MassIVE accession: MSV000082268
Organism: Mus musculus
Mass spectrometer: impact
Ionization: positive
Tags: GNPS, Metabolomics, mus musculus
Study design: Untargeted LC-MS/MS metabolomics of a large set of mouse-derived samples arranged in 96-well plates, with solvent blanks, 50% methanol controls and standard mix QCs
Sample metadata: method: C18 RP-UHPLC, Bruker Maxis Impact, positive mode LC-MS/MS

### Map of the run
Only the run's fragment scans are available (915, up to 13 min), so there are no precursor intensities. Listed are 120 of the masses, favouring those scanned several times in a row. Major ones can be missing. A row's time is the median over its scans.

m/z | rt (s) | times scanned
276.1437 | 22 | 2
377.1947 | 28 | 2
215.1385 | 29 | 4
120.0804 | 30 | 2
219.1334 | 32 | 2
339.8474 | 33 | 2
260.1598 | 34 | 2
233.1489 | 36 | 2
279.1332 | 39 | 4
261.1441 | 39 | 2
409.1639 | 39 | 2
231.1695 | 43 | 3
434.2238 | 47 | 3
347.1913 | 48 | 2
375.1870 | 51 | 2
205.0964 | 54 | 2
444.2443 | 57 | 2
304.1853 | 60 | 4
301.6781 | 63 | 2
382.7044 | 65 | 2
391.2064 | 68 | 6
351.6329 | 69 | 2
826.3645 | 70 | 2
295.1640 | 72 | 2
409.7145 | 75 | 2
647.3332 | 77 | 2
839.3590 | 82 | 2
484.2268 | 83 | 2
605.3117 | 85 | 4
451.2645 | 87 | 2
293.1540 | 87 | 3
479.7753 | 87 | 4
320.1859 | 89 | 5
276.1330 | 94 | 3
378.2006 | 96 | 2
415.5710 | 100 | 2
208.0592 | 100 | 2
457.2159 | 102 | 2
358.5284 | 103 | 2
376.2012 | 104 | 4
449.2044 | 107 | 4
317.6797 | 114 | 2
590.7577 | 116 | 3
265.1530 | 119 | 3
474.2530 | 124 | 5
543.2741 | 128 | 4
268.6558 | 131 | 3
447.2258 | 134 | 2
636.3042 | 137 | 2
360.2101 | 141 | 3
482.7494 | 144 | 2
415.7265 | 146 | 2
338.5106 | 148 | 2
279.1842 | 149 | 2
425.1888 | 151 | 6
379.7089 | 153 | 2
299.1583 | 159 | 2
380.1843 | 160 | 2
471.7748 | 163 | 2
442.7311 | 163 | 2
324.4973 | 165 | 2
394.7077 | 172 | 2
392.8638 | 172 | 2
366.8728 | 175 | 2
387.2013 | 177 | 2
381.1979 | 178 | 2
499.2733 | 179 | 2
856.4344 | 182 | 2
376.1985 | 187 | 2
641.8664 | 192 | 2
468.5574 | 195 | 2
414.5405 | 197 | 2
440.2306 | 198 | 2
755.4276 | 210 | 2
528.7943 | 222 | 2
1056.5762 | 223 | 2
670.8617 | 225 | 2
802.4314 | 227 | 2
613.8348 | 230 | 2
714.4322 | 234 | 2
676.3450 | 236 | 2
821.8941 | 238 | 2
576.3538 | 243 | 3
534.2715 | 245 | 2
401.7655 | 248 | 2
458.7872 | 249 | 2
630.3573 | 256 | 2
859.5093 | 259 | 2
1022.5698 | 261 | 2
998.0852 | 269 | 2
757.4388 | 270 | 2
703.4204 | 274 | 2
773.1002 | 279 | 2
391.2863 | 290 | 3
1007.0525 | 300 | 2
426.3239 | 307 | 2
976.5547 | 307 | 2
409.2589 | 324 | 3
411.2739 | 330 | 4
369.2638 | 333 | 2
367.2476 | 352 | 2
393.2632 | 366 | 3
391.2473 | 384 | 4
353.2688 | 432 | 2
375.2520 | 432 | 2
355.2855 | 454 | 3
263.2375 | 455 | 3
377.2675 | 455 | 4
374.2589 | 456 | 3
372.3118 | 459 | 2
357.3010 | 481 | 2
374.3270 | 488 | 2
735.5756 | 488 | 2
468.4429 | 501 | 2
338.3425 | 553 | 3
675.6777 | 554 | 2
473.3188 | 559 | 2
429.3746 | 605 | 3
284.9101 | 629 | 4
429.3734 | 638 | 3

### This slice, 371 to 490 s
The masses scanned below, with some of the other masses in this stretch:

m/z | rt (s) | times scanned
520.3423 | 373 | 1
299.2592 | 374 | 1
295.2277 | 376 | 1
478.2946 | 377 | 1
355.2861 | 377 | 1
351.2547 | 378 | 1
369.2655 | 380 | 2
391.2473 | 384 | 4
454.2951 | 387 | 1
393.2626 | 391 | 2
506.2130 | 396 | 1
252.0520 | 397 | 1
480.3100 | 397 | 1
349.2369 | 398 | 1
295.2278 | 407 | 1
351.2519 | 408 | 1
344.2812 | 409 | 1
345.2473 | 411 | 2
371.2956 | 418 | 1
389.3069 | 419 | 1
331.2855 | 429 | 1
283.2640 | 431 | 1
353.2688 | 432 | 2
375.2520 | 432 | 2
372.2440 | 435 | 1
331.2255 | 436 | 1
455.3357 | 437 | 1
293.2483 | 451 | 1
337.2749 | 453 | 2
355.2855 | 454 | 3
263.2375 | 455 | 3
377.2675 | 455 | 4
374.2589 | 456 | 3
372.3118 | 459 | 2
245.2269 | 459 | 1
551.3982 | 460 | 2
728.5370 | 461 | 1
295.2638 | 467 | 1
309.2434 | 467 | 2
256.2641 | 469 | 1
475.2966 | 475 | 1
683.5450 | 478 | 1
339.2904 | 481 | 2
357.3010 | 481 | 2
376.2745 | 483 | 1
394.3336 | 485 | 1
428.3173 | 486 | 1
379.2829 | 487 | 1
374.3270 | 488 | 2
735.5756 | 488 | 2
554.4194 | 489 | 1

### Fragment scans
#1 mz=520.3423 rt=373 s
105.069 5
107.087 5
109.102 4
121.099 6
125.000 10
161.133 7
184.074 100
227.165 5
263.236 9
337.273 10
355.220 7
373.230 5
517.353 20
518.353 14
Ion C26H51NO7P+, likely [M+H]+ of C26H50NO7P; structure open.
Peaks: 337.273 C21H37O3+; 263.236 C18H31O+; 227.165 C13H23O3+; 184.074 C5H15NO4P+; 161.133 C12H17+; 125.000 C2H6O4P+; 109.102 C8H13+; 107.087 C8H11+; 105.069 C8H9+

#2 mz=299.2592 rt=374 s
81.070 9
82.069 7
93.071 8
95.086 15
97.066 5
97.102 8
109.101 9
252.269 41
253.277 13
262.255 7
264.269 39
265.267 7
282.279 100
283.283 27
Small ions: 109.101 C8H13+, 97.102 C7H13+, 97.066 C6H9O+, 95.086 C7H11+, 93.071 C7H9+.

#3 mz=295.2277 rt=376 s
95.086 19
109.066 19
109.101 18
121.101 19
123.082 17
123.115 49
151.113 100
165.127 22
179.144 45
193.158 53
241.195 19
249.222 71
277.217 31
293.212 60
Composition C18H31O3+; not identified further.
Peaks: 277.217 C18H29O2+ loss of H2O; 249.222 C17H29O+ loss of CH2O2; 241.195 C18H25+ loss of 3 H2O; 193.158 C13H21O+; 179.144 C12H19O+; 165.127 C11H17O+; 151.113 C10H15O+; 123.082 C8H11O+; 121.101 C9H13+; 109.101 C8H13+; 109.066 C7H9O+; 95.086 C7H11+

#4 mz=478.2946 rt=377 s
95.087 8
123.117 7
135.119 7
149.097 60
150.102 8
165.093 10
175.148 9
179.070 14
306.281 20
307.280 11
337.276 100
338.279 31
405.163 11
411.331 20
Fragments are those of a lysophosphatidylethanolamine. Mass fits LPE 18:2, C23H44NO7P, as [M+H]+.
Peaks: 337.276 C21H37O3+; 306.281 C20H36NO+; 179.070 C10H11O3+; 175.148 C13H19+; 165.093 C10H13O2+; 149.097 C10H13O+; 135.119 C10H15+; 123.117 C9H15+; 95.087 C7H11+

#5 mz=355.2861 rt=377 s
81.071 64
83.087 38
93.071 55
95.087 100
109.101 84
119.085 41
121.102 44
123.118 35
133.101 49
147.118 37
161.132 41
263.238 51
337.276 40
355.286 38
Ion C21H39O4+, likely [M+H]+ of C21H38O4; structure open.
Peaks: 355.286 C21H39O4+ precursor; 337.276 C21H37O3+ loss of H2O; 263.238 C18H31O+ loss of C3H8O3; 161.132 C12H17+; 147.118 C11H15+; 133.101 C10H13+; 123.118 C9H15+; 121.102 C9H13+; 119.085 C9H11+; 109.101 C8H13+; 95.087 C7H11+; 93.071 C7H9+; 83.087 C6H11+; 81.071 C6H9+

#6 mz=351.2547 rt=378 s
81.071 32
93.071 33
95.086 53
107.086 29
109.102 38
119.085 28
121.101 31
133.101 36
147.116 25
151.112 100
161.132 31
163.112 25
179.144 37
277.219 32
Level 3: related to FA 18:3;O, with +C3H4O (+56.0262 Da). That gives C21H34O4 ([M+H]+). The scaffold is a hypothesis.
Peaks: 277.219 C18H29O2+ loss of C3H6O2; 179.144 C12H19O+; 163.112 C11H15O+; 161.132 C12H17+; 151.112 C10H15O+; 147.116 C11H15+; 133.101 C10H13+; 121.101 C9H13+; 119.085 C9H11+; 109.102 C8H13+; 107.086 C8H11+; 95.086 C7H11+; 93.071 C7H9+; 81.071 C6H9+

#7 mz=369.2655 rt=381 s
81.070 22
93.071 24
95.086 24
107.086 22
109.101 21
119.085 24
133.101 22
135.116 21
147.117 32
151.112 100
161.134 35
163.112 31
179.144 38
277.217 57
A weak lead: MG 18:3;O, C21H36O5, [M+H]+.
Peaks: 277.217 C18H29O2+ loss of C3H8O3; 179.144 C12H19O+; 163.112 C11H15O+; 161.134 C12H17+; 151.112 C10H15O+; 147.117 C11H15+; 135.116 C10H15+; 133.101 C10H13+; 119.085 C9H11+; 109.101 C8H13+; 107.086 C8H11+; 95.086 C7H11+; 93.071 C7H9+; 81.070 C6H9+

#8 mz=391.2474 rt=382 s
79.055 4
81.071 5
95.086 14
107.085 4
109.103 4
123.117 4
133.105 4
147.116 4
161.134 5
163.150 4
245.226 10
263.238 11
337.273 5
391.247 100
Appears at about the same time as scan 7, and together they fit one molecule, C21H36O5, as [M+H]+ there and [M+Na]+ here. A weak lead: MG 18:3;O, C21H36O5, [M+Na]+. Another ion of the same compound would help confirm this.
Peaks: 391.247 C21H36NaO5+ precursor; 263.238 C18H31O+; 161.134 C12H17+; 123.117 C9H15+; 109.103 C8H13+; 107.085 C8H11+; 95.086 C7H11+; 81.071 C6H9+; 79.055 C6H7+

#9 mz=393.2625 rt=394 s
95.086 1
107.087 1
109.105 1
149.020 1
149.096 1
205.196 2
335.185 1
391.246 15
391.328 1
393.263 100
Best ion formula, uncertain: C21H38NaO5+.

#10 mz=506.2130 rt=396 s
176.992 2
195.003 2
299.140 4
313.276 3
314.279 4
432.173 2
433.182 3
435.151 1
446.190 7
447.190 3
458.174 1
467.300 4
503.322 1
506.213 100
Neutral losses: C2H4O2 to 446.190.

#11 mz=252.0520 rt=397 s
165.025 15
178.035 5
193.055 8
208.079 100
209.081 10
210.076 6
Ranked ion formulas (unconfirmed): C12H14NOS2+, score 0.89. The first would be C12H13NOS2 as [M+H]+.

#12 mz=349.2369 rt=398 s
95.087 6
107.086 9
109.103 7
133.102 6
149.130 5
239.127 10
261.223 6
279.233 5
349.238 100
Best ion formula, uncertain: C21H33O4+. This spectrum alone may not be enough to confirm it.
Peaks: 349.238 C21H33O4+ precursor; 279.233 C18H31O2+ loss of C3H2O2; 261.223 C18H29O+ loss of C3H4O3; 239.127 C13H19O4+; 133.102 C10H13+; 107.086 C8H11+; 95.087 C7H11+

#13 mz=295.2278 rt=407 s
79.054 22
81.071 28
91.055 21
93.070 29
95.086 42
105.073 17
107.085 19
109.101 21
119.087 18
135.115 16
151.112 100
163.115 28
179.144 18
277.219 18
Composition C18H31O3+; not identified further.
Peaks: 277.219 C18H29O2+ loss of H2O; 179.144 C12H19O+; 151.112 C10H15O+; 119.087 C9H11+; 109.101 C8H13+; 107.085 C8H11+; 95.086 C7H11+; 93.070 C7H9+; 91.055 C7H7+; 81.071 C6H9+; 79.054 C6H7+

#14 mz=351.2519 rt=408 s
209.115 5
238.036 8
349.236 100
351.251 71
Best ion formula, uncertain: C19H36NaO4+. A better scan would help confirm this.

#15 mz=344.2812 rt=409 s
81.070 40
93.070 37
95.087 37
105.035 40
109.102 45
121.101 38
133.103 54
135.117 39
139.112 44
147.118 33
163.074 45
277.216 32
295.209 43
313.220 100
Small ions: 109.102 C8H13+, 95.087 C7H11+, 93.070 C7H9+, 81.070 C6H9+.

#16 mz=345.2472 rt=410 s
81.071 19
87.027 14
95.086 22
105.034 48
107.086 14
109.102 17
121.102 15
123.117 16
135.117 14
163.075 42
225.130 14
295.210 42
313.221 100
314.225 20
Ranked ion formulas (unconfirmed): C19H37O3S+, score 0.35. Neutral losses: CH4O to 313.221. Small ions: 135.117 C10H15+, 123.117 C9H15+, 121.102 C9H13+, 109.102 C8H13+, 107.086 C8H11+, 95.086 C7H11+, 81.071 C6H9+.

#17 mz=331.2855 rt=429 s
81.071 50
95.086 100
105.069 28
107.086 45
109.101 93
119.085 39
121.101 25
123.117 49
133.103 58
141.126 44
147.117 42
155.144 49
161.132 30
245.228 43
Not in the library, but it fragments like Neodihydroprotolichesterinic acid (CC1C(=O)OC(CCCCCCCCCC(C)(C)C)C1C(=O)O) offset by +4.0313 = +H4. Formula C19H38O4, [M+H]+. Treat the relationship as a lead only.
Peaks: 245.228 C18H29+; 161.132 C12H17+; 155.144 C10H19O+; 147.117 C11H15+; 133.103 C10H13+; 123.117 C9H15+; 121.101 C9H13+; 119.085 C9H11+; 109.101 C8H13+; 107.086 C8H11+; 105.069 C8H9+; 95.086 C7H11+; 81.071 C6H9+

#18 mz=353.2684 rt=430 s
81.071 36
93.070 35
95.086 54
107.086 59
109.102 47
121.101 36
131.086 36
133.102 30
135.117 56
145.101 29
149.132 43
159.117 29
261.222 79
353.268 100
Comes out with scan 17, and the two masses fit one molecule, C19H38O4, as [M+H]+ there and [M+Na]+ here. Without that clue: A weak lead: MG 18:3, C21H36O4, [M+H]+.
Peaks: 353.268 C21H37O4+ precursor; 261.222 C18H29O+ loss of C3H8O3; 159.117 C12H15+; 149.132 C11H17+; 145.101 C11H13+; 135.117 C10H15+; 133.102 C10H13+; 131.086 C10H11+; 121.101 C9H13+; 109.102 C8H13+; 107.086 C8H11+; 95.086 C7H11+; 93.070 C7H9+; 81.071 C6H9+

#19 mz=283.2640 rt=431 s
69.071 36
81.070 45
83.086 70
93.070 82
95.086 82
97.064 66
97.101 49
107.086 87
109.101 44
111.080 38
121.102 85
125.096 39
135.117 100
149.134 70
Composition C18H35O2+; not identified further. Likely class: Fatty Acyls.
Peaks: 149.134 C11H17+; 135.117 C10H15+; 125.096 C8H13O+; 121.102 C9H13+; 111.080 C7H11O+; 109.101 C8H13+; 107.086 C8H11+; 97.101 C7H13+; 97.064 C6H9O+; 95.086 C7H11+; 93.070 C7H9+; 83.086 C6H11+; 81.070 C6H9+; 69.071 C5H9+

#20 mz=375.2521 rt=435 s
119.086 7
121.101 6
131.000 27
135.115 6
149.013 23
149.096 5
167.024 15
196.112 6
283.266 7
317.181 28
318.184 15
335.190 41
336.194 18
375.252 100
Comes out with scan 18, and together they fit one molecule, C21H36O4, as [M+H]+ there and [M+Na]+ here. Going by this scan only: Small ions: 119.086 C9H11+.

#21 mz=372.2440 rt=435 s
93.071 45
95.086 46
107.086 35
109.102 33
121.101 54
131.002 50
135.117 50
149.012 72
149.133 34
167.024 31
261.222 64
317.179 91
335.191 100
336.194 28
Small ions: 149.133 C11H17+, 135.117 C10H15+, 109.102 C8H13+, 107.086 C8H11+, 95.086 C7H11+, 93.071 C7H9+.

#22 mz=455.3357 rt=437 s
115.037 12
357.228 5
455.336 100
Ion C24H48NaO6+, likely [M+Na]+ of C24H48O6; structure open. Likely class: Fatty Acyls.
Peaks: 455.336 C24H48NaO6+ precursor; 357.228 C17H34NaO6+ loss of C7H14; 115.037 C3H8NaO3+

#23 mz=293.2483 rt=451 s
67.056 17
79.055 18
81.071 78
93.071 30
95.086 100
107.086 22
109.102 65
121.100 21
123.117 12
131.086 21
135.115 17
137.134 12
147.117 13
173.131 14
A weak lead: FA 18:3 methyl ester, C19H32O2, [M+H]+.
Peaks: 147.117 C11H15+; 137.134 C10H17+; 131.086 C10H11+; 123.117 C9H15+; 121.100 C9H13+; 109.102 C8H13+; 107.086 C8H11+; 95.086 C7H11+; 93.071 C7H9+; 81.071 C6H9+; 79.055 C6H7+; 67.056 C5H7+

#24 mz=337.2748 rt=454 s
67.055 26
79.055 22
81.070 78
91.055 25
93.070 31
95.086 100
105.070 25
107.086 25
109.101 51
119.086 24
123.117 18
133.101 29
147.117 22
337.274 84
A weak lead: MG 18:2, C21H38O4, [M+H-H2O]+.
Peaks: 337.274 C21H37O3+ precursor; 147.117 C11H15+; 133.101 C10H13+; 123.117 C9H15+; 119.086 C9H11+; 109.101 C8H13+; 107.086 C8H11+; 105.070 C8H9+; 95.086 C7H11+; 93.070 C7H9+; 91.055 C7H7+; 81.070 C6H9+; 79.055 C6H7+; 67.055 C5H7+

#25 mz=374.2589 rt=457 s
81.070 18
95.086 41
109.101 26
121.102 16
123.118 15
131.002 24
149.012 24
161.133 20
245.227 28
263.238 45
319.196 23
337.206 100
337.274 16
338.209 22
Small ions: 161.133 C12H17+, 123.118 C9H15+, 121.102 C9H13+, 95.086 C7H11+, 81.070 C6H9+.

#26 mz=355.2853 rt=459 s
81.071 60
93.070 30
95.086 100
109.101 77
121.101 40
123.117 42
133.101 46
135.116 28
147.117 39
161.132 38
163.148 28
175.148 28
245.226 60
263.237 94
Elutes with scan 24, and together they fit one molecule, C21H38O4, as [M+H-H2O]+ there and [M+H]+ here. The ion is then C21H39O4+.
Peaks: 263.237 C18H31O+ loss of C3H8O3; 245.226 C18H29+; 175.148 C13H19+; 163.148 C12H19+; 161.132 C12H17+; 147.117 C11H15+; 135.116 C10H15+; 133.101 C10H13+; 123.117 C9H15+; 121.101 C9H13+; 109.101 C8H13+; 95.086 C7H11+; 93.070 C7H9+; 81.071 C6H9+

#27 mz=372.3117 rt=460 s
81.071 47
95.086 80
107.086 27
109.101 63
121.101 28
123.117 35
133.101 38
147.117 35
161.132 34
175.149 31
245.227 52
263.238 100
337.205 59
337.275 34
Tentative: MG 18:2 (C21H38O4, [M+NH4]+).
Peaks: 337.275 C21H37O3+ loss of H2O + NH3; 263.238 C18H31O+; 245.227 C18H29+; 175.149 C13H19+; 161.132 C12H17+; 147.117 C11H15+; 133.101 C10H13+; 123.117 C9H15+; 121.101 C9H13+; 109.101 C8H13+; 107.086 C8H11+; 95.086 C7H11+; 81.071 C6H9+

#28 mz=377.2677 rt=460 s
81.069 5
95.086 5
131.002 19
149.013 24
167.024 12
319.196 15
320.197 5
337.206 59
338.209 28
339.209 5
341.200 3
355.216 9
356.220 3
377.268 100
Appears at about the same time as scan 27, and the two masses fit one molecule, C21H38O4, as [M+NH4]+ there and [M+Na]+ here. The ion is then C21H38NaO4+.

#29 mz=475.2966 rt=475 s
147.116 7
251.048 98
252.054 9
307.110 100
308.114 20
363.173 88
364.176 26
[M+H]+ of C28H43O4P; best candidate, uncertain: bis(2,4-ditert-butylphenyl) hydrogen phosphate, CC(C)(C)c1ccc(OP(=O)(O)Oc2ccc(C(C)(C)C)cc2C(C)(C)C)c(C(C)(C)C)c1.
Peaks: 363.173 C20H28O4P+; 307.110 C16H20O4P+; 147.116 C11H15+
Candidates for C28H43O4P [M+H]+, with the chance of each: bis(2,4-ditert-butylphenyl) hydrogen phosphate, CC(C)(C)c1ccc(OP(=O)(O)Oc2ccc(C(C)(C)C)cc2C(C)(C)C)c(C(C)(C)C)c1, p=57%; other, p=43%

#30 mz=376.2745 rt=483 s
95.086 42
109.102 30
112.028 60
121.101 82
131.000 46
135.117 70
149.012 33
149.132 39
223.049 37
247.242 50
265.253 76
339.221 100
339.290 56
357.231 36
Small ions: 109.102 C8H13+, 95.086 C7H11+.

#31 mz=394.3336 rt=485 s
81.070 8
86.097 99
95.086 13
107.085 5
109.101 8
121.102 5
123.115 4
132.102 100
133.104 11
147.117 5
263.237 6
A weak lead: FA 18:2 amide of leucine, C24H43NO3, [M+H]+.
Peaks: 263.237 C18H31O+; 147.117 C11H15+; 132.102 C6H14NO2+; 121.102 C9H13+; 109.101 C8H13+; 107.085 C8H11+; 95.086 C7H11+; 86.097 C5H12N+; 81.070 C6H9+

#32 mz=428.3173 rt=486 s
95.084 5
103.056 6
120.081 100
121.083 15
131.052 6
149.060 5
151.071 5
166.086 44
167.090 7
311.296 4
A weak lead: FA 18:2 amide of phenylalanine, C27H41NO3, [M+H]+.
Peaks: 166.086 C9H12NO2+; 149.060 C9H9O2+

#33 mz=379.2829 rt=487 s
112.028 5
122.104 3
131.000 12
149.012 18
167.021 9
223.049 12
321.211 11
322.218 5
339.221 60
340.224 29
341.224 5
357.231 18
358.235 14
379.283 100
Composition C21H40NaO4+; not identified further. Another ion of the same compound would help confirm this. Much of the strong signal is not assigned to this ion.

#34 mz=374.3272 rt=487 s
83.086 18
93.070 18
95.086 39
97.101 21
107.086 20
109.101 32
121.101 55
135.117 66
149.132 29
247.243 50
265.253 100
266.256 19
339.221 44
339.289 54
Level 3: C21H40O4 | [M+NH4]+ | MG 18:1 or isomer.
Peaks: 339.289 C21H39O3+ loss of H2O + NH3; 265.253 C18H33O+; 247.243 C18H31+; 149.132 C11H17+; 135.117 C10H15+; 121.101 C9H13+; 109.101 C8H13+; 107.086 C8H11+; 97.101 C7H13+; 95.086 C7H11+; 93.070 C7H9+; 83.086 C6H11+

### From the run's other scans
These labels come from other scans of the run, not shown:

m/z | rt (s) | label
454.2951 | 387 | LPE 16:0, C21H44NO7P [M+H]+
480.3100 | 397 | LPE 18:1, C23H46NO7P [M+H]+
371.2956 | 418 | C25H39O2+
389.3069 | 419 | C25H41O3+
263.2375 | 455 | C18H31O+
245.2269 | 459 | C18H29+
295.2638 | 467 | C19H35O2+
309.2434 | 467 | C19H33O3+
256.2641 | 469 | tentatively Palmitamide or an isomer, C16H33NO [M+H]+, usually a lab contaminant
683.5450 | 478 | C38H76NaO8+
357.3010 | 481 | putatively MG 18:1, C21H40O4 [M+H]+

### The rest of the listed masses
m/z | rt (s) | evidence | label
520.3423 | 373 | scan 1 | probably C26H50NO7P [M+H]+
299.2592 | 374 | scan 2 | unknown
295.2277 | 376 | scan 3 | C18H31O3+
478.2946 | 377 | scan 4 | LPE 18:2, C23H44NO7P [M+H]+
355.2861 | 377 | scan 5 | probably C21H38O4 [M+H]+
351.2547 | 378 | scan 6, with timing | probably [M+H-H2O]+ of the molecule that gives 369.2655 (tentatively MG 18:3;O)
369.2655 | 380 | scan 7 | tentatively MG 18:3;O, C21H36O5 [M+H]+
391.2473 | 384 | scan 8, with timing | probably [M+Na]+ of the molecule that gives 369.2655 (tentatively MG 18:3;O)
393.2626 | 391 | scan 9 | tentatively C21H38NaO5+
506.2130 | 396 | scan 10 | unknown
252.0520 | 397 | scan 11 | unknown
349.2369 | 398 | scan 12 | tentatively C21H33O4+
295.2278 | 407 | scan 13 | C18H31O3+
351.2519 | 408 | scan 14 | tentatively C19H36NaO4+
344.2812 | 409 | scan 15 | unknown
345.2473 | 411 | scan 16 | unknown
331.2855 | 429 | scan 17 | probably C19H38O4 [M+H]+
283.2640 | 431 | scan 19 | C18H35O2+
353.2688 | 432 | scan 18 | tentatively MG 18:3, C21H36O4 [M+H]+
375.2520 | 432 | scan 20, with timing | probably [M+Na]+ of the molecule that gives 353.2688 (tentatively MG 18:3)
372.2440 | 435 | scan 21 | unknown
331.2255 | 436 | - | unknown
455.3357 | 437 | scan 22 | probably C24H48O6 [M+Na]+
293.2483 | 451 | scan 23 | tentatively FA 18:3 methyl ester, C19H32O2 [M+H]+
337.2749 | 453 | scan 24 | tentatively MG 18:2, C21H38O4 [M+H-H2O]+
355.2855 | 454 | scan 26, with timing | probably [M+H]+ of the molecule that gives 372.3118 (tentatively MG 18:2 or an isomer)
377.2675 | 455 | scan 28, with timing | probably [M+Na]+ of the molecule that gives 372.3118 (tentatively MG 18:2 or an isomer)
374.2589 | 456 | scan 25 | unknown
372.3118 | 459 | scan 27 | tentatively MG 18:2 or an isomer, C21H38O4 [M+NH4]+
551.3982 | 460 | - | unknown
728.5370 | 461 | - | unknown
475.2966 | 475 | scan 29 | tentatively bis(2,4-ditert-butylphenyl) hydrogen phosphate, C28H43O4P [M+H]+, usually a lab contaminant
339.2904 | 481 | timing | probably [M+H-H2O]+ of the molecule that gives 357.3010 (putatively MG 18:1)
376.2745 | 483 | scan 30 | unknown
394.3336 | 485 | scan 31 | tentatively FA 18:2 amide of leucine, C24H43NO3 [M+H]+
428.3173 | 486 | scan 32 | tentatively FA 18:2 amide of phenylalanine, C27H41NO3 [M+H]+
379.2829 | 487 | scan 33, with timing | probably [M+Na]+ of the molecule that gives 374.3270 (tentatively MG 18:1 or an isomer)
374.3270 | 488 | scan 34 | tentatively MG 18:1 or an isomer, C21H40O4 [M+NH4]+
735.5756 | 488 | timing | probably [2M+Na]+ of the molecule that gives 374.3270 (tentatively MG 18:1 or an isomer)
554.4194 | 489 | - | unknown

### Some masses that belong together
- At 380 s, 3 masses probably come from one molecule, tentatively MG 18:3;O (C21H36O5): 369.2655 [M+H]+, 391.2473 [M+Na]+ and 351.2547 [M+H-H2O]+.
- At 432 s, 2 masses probably come from one molecule, tentatively MG 18:3 (C21H36O4): 353.2688 [M+H]+ and 375.2520 [M+Na]+.
- At 459 s, 3 masses probably come from one molecule, tentatively MG 18:2 or an isomer (C21H38O4): 372.3118 [M+NH4]+, 355.2855 [M+H]+ and 377.2675 [M+Na]+.
- At 481 s, 2 masses probably come from one molecule, putatively MG 18:1 (C21H40O4): 357.3010 [M+H]+ and 339.2904 [M+H-H2O]+.
- At 488 s, 3 masses probably come from one molecule, tentatively MG 18:1 or an isomer (C21H40O4): 374.3270 [M+NH4]+, 379.2829 [M+Na]+ and 735.5756 [2M+Na]+.